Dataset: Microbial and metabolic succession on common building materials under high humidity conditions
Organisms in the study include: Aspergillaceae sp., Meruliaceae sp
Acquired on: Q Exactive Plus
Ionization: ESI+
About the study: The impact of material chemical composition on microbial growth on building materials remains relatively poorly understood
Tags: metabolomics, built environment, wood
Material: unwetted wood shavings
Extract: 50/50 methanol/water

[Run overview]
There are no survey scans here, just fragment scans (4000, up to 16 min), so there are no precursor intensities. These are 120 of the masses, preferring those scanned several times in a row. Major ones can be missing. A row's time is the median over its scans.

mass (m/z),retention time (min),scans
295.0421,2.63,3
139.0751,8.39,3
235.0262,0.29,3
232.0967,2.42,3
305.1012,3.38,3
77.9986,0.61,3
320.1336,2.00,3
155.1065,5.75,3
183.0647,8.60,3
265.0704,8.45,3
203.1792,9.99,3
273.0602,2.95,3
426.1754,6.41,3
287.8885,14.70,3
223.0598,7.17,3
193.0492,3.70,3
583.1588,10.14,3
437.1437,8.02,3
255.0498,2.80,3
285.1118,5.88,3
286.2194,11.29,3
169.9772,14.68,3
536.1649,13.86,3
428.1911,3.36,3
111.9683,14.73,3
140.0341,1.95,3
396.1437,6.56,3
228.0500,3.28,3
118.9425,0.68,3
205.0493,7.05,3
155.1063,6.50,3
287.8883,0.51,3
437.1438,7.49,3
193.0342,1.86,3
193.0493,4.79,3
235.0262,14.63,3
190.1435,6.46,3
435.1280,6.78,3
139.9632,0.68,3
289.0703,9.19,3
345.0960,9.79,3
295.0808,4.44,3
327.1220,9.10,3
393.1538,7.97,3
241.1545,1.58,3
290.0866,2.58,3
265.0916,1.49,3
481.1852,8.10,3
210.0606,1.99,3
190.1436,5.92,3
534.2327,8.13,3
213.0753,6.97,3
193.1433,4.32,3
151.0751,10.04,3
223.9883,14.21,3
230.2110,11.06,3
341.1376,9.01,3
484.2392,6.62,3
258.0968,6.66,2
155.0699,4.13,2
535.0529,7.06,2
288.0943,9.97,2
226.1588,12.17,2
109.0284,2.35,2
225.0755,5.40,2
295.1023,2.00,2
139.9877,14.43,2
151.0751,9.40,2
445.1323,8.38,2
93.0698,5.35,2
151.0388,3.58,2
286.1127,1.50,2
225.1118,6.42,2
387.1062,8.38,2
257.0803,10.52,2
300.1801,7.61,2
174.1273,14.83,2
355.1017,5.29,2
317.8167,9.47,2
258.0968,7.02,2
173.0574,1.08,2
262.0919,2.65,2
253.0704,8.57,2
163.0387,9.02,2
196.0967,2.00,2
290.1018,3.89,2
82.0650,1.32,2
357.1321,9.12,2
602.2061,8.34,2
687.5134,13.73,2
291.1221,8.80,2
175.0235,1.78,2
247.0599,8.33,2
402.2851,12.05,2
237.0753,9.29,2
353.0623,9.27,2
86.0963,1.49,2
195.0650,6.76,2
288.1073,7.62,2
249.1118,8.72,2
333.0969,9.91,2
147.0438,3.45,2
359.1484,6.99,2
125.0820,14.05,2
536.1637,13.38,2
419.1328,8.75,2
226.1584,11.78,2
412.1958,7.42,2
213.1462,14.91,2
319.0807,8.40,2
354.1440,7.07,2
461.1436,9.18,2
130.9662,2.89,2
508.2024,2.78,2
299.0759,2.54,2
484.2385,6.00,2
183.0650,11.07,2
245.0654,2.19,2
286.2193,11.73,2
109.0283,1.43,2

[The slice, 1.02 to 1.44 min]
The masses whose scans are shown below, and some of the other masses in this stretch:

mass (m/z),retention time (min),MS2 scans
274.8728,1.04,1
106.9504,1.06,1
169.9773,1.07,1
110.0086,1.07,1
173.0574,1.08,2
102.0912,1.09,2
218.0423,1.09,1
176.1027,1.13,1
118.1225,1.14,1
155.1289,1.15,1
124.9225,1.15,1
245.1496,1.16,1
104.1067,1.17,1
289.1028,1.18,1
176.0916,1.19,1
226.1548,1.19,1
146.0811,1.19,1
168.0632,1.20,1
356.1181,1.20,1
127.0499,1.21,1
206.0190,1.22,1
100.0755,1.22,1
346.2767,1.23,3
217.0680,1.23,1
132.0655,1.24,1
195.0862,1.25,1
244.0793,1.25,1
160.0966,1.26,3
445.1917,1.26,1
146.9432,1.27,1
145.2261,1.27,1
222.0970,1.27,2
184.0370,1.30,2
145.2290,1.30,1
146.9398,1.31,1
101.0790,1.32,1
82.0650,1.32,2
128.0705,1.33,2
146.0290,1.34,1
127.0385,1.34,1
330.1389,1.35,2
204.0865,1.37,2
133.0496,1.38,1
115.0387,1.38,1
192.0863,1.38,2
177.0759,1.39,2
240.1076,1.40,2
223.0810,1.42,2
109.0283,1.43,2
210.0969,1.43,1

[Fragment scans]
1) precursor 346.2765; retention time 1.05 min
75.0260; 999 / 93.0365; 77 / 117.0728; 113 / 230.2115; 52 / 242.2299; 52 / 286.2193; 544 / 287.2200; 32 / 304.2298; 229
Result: Precursor loses C3H6 to 304.2298. Formula candidates: C19H40NO2S+, score 0.70. Top candidate: [M+H]+ of C19H39NO2S. If C19H40NO2S+: assigned ions: 304.2298 C16H34NO2S+, 286.2193 C16H32NOS+, 230.2115 C13H28NO2+, 117.0728 C6H13S+, 93.0365 C3H9OS+, 75.0260 C3H7S+.

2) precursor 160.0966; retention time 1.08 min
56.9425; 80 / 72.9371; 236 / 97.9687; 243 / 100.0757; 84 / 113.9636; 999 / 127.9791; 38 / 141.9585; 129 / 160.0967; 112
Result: Ion formula C7H14NO3+; adduct and structure open. This scan alone may not settle the call. Some main peaks are unassigned, so the spectrum may be mixed.

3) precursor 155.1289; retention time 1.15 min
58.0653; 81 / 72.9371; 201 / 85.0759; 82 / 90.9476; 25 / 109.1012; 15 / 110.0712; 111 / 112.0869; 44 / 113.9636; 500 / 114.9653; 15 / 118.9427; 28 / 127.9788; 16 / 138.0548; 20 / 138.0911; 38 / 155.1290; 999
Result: Ion formula probably C7H15N4+.

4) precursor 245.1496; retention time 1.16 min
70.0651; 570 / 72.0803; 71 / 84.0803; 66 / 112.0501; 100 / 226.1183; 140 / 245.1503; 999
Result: C11H21N2O4+; most likely C11H20N2O4 as [M+H]+. No structure assigned. (p = 0.72).
Peak formulas, by exact mass: 70.0651: C4H8N+; 72.0803: C4H10N+; 84.0803: C5H10N+; 245.1503: C11H21N2O4+ (precursor)

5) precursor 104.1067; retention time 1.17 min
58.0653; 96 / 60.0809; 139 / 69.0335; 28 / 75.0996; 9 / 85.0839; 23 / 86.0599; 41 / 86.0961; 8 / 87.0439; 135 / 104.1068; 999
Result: Choline, C[N+](C)(C)CCO; C5H14NO, [M]+. No standard was run. (p = 0.96).
Peak formulas, by exact mass: 58.0653: C3H8N+ dimethyliminium; 60.0809: C3H10N+ protonated trimethylamine; 86.0961: C5H12N+ loss of H2O; 104.1068: C5H14NO+ (precursor)
Possible structures for C5H14NO [M]+ (probability): 0.96 Choline, C[N+](C)(C)CCO; 0.04 other

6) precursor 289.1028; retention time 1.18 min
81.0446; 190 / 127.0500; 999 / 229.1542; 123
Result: C11H17N2O7+; most likely C11H16N2O7 as [M+H]+. No structure assigned. (p = 0.97).
Peak formulas, by exact mass: 81.0446: C4H5N2+; 127.0500: C5H7N2O2+
Possible structures for C11H16N2O7 [M+H]+ (probability): 0.10 O=C(O)Cc1cn(C2OC(CO)C(O)C(O)C2O)cn1 (in silico); 0.06 O=C(Cc1cnc[nH]1)OC1OC(CO)C(O)C(O)C1O (in silico); 0.84 other

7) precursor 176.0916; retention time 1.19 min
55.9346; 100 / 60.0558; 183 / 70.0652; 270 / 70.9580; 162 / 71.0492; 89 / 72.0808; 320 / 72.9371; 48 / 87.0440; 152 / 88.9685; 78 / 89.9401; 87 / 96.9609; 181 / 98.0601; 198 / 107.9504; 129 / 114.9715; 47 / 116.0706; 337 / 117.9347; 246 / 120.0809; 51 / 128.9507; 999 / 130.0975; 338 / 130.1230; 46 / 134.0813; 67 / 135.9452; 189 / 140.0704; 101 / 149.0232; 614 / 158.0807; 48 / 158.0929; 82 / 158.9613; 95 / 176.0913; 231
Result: Ion formula C7H14NO4+; adduct and structure open. Possibly formed in the source.

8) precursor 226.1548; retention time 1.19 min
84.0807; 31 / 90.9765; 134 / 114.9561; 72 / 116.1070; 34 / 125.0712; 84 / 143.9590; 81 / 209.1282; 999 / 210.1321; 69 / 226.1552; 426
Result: Ion formula probably C11H20N3O2+. This scan alone may not settle the call. (p = 0.84).
Peak formulas, by exact mass: 125.0712: C6H9N2O+; 209.1282: C11H17N2O2+ loss of NH3; 226.1552: C11H20N3O2+ (precursor)

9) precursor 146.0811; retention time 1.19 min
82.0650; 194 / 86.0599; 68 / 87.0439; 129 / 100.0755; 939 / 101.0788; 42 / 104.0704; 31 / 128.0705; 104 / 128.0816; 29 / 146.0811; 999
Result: C6H12NO3+; most likely C6H11NO3 as [M+H]+. No structure assigned. (p = 0.96). Class: Carboxylic acids and derivatives.
Peak formulas, by exact mass: 82.0650: C5H8N+ loss of CH2O2 + H2O; 86.0599: C4H8NO+ loss of C2H4O2; 87.0439: C4H7O2+ loss of C2H5NO; 100.0755: C5H10NO+ loss of CH2O2; 128.0705: C6H10NO2+ loss of H2O; 146.0811: C6H12NO3+ (precursor)
Possible structures for C6H11NO3 [M+H]+ (probability): 0.11 CN1CC(O)CC1C(=O)O; 0.03 O=C(O)C1CCC(O)CN1; 0.86 other

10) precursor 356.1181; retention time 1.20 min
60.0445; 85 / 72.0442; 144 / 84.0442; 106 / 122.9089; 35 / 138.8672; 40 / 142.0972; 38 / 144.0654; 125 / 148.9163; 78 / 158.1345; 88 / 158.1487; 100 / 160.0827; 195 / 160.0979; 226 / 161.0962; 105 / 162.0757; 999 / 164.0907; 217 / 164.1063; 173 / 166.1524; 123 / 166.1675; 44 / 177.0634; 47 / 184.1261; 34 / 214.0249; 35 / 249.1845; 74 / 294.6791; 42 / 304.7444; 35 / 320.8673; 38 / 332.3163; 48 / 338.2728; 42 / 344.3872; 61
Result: C12H22NO11+; most likely C12H21NO11 as [M+H]+. No structure assigned. (p = 0.82).
Peak formulas, by exact mass: 60.0445: C2H6NO+; 72.0442: C3H6NO+; 84.0442: C4H6NO+; 144.0654: C6H10NO3+; 161.0962: C11H13O+; 162.0757: C6H12NO4+; 164.0907: C6H14NO4+; 164.1063: C10H14NO+
Possible structures for C12H21NO11 [M+H]+ (probability): 0.13 Chondrosine, NC(C=O)C(OC1OC(C(=O)O)C(O)C(O)C1O)C(O)C(O)CO; 0.06 NC1C(OC2C(C(=O)O)OC(O)C(O)C2O)OC(CO)C(O)C1O; 0.05 heparosan L-iduronic acid, NC1C(O)OC(CO)C(OC2OC(C(=O)O)C(O)C(O)C2O)C1O; 0.04 NC1C(O)OC(CO)C(O)C1OC1OC(C(=O)O)C(O)C(O)C1O; 0.72 other

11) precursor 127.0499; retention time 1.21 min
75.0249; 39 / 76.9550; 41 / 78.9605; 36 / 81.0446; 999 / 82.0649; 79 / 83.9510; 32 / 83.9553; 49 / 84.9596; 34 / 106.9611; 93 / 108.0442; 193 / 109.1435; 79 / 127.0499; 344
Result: C5H7N2O2+; most likely C5H6N2O2 as [M+H]+. No structure assigned. (p = 0.95).
Peak formulas, by exact mass: 81.0446: C4H5N2+ loss of CH2O2; 127.0499: C5H7N2O2+ (precursor)

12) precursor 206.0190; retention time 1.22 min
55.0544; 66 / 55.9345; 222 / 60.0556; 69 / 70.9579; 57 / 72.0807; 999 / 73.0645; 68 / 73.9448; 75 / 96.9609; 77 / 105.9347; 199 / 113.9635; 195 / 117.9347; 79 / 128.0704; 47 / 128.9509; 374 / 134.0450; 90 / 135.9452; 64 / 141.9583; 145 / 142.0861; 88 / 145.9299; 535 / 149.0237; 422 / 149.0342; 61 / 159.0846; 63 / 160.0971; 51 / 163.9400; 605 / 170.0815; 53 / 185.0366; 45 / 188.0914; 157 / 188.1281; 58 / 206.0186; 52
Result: Not annotated.

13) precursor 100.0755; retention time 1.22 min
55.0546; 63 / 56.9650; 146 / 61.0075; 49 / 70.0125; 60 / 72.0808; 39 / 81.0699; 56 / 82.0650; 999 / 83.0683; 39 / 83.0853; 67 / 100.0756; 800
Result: C5H10NO+; most likely C5H9NO as [M+H]+. No structure assigned. (p = 0.96).
Peak formulas, by exact mass: 55.0546: C4H7+ loss of CH3NO; 82.0650: C5H8N+ loss of H2O; 100.0756: C5H10NO+ (precursor)

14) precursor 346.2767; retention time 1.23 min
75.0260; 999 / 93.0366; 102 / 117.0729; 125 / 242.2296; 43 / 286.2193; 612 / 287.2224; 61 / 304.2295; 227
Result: Precursor loses C3H6 to 304.2295. Formula candidates: C19H40NO2S+, score 0.46.

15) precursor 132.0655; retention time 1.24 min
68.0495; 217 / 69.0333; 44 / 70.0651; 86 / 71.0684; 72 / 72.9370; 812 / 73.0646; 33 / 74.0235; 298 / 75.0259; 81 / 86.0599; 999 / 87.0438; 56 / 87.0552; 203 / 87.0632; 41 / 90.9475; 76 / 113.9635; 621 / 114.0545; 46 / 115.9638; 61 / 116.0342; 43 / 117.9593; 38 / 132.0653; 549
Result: C5H10NO3+; most likely C5H9NO3 as [M+H]+. No structure assigned.

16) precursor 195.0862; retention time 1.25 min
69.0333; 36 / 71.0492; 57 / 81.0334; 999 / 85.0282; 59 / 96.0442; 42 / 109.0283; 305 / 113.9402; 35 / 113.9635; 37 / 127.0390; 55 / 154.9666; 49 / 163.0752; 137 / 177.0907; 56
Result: Level 3: C7H14O6 | [M+H]+ | Quebrachitol or isomer | C1(OC)C(O)C(O)C(O)C(O)C1O.
Peak formulas, by exact mass: 69.0333: C4H5O+; 71.0492: C4H7O+; 81.0334: C5H5O+; 85.0282: C4H5O2+; 109.0283: C6H5O2+; 127.0390: C6H7O3+

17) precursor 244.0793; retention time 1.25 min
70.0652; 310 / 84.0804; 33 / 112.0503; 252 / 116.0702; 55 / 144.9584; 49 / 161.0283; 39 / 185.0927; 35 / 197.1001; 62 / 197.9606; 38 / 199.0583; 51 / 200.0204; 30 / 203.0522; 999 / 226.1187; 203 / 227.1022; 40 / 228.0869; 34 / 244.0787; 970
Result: C8H15NNaO6+; most likely C8H15NO6 as [M+Na]+. No structure assigned. This ion alone may not settle the call. (p = 0.92).
Peak formulas, by exact mass: 70.0652: C4H8N+; 116.0702: C5H10NO2+; 199.0583: C7H12NaO5+ loss of CH3NO; 203.0522: C6H12NaO6+ loss of C2H3N; 244.0787: C8H15NNaO6+ (precursor)

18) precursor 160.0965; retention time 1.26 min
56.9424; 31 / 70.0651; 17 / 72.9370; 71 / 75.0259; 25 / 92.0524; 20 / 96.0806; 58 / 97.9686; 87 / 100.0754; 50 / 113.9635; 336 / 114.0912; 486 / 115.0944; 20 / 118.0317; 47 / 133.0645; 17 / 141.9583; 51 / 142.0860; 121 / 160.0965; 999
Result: C7H14NO3+; most likely C7H13NO3 as [M+H]+. No structure assigned. (p = 0.92).
Peak formulas, by exact mass: 96.0806: C6H10N+ loss of CH2O2 + H2O; 100.0754: C5H10NO+ loss of C2H4O2; 114.0912: C6H12NO+ loss of CH2O2; 142.0860: C7H12NO2+ loss of H2O; 160.0965: C7H14NO3+ (precursor)
Possible structures for C7H13NO3 [M+H]+ (probability): 0.08 4-hydroxy-1-methylpiperidine-2-carboxylic acid, CN1CCC(O)CC1C(=O)O; 0.04 1-(1-hydroxyethyl)pyrrolidine-2-carboxylic acid, CC(O)N1CCCC1C(=O)O; 0.88 other

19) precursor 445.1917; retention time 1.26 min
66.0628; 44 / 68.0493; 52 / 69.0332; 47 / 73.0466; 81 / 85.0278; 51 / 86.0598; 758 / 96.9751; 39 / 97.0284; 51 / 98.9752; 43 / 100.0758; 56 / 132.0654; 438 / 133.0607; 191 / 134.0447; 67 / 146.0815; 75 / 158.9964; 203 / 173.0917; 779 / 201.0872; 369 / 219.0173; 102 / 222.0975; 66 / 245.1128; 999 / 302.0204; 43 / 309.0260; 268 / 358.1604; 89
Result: [M+H]+ of C18H28N4O9; a weak lead is NC(CO)C(=O)N1CC(O)CC1C(=O)N1CC(O)CC1C(=O)N1CC(O)CC1C(=O)O or something close to it. (p = 0.55).
Peak formulas, by exact mass: 68.0493: C4H6N+; 69.0332: C4H5O+; 85.0278: C4H5O2+; 86.0598: C4H8NO+; 97.0284: C5H5O2+; 100.0758: C5H10NO+; 132.0654: C5H10NO3+; 133.0607: C4H9N2O3+; 134.0447: C4H8NO4+; 146.0815: C6H12NO3+; 173.0917: C7H13N2O3+; 201.0872: C8H13N2O4+; 222.0975: C8H16NO6+; 245.1128: C10H17N2O5+; 358.1604: C15H24N3O7+ loss of C3H5NO2

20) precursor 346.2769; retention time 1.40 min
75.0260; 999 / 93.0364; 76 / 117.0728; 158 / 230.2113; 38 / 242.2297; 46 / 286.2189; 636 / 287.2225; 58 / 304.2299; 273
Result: Precursor loses C3H6 to 304.2299. Formula candidates: C19H40NO2S+, score 0.75. Top candidate: [M+H]+ of C19H39NO2S. If C19H40NO2S+: assigned product ions: 304.2299 C16H34NO2S+, 286.2189 C16H32NOS+, 117.0728 C6H13S+, 93.0364 C3H9OS+, 75.0260 C3H7S+.

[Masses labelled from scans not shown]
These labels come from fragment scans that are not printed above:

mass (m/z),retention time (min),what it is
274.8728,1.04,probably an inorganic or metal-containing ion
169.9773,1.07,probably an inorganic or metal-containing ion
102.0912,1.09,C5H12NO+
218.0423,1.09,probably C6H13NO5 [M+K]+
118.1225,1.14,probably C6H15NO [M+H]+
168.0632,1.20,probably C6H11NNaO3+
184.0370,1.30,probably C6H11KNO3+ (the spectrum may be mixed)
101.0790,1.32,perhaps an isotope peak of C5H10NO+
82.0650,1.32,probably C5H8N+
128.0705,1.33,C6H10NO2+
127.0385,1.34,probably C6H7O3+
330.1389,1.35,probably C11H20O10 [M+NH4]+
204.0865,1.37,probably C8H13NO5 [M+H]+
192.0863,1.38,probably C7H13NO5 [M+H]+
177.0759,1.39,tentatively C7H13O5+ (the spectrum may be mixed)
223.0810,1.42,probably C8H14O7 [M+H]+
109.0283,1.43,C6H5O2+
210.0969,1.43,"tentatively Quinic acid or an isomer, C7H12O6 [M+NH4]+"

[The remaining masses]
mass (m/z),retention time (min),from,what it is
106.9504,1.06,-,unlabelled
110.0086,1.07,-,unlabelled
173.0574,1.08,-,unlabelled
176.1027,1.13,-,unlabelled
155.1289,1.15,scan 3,tentatively C7H15N4+
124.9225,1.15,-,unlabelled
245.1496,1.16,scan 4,probably C11H20N2O4 [M+H]+
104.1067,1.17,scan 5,"Choline, C5H14NO [M]+"
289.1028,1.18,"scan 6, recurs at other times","probably C11H16N2O7 [M+H]+ (perhaps background, or a peak's tail)"
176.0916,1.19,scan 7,probably C7H14NO4+
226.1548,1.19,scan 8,tentatively C11H20N3O2+
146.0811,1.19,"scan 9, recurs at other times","probably C6H11NO3 [M+H]+ (perhaps background, or a peak's tail)"
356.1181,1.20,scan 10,probably C12H21NO11 [M+H]+
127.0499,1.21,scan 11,probably C5H6N2O2 [M+H]+
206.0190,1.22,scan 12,unlabelled
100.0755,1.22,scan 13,probably C5H9NO [M+H]+
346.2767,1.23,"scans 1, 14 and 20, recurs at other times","unlabelled (perhaps background, or a peak's tail)"
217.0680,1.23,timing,probably [M+Na]+ of the molecule that gives 195.0862 (tentatively Quebrachitol or an isomer)
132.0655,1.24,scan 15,probably C5H9NO3 [M+H]+
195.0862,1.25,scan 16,"tentatively Quebrachitol or an isomer, C7H14O6 [M+H]+"
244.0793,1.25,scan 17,probably C8H15NO6 [M+Na]+
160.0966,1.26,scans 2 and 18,probably C7H13NO3 [M+H]+
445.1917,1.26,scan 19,"tentatively NC(CO)C(=O)N1CC(O)CC1C(=O)N1CC(O)CC1C(=O)N1CC(O)CC1C(=O)O or an isomer, C18H28N4O9 [M+H]+"
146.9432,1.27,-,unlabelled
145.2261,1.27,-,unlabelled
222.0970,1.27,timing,probably [M+H]+ of the molecule that gives 244.0793 (C8H15NO6)
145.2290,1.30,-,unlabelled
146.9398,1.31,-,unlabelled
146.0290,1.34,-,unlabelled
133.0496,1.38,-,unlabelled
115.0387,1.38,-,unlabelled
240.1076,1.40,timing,probably [M+NH4]+ of the molecule that gives 223.0810 (C8H14O7)

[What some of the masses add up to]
- At 1.25 min, 2 masses probably come from one molecule, tentatively Quebrachitol or an isomer (C7H14O6): 195.0862 [M+H]+ and 217.0680 [M+Na]+.
- At 1.25 min, 2 masses probably come from one molecule, C8H15NO6: 244.0793 [M+Na]+ and 222.0970 [M+H]+.
- At 1.42 min, 2 masses probably come from one molecule, C8H14O7: 223.0810 [M+H]+ and 240.1076 [M+NH4]+.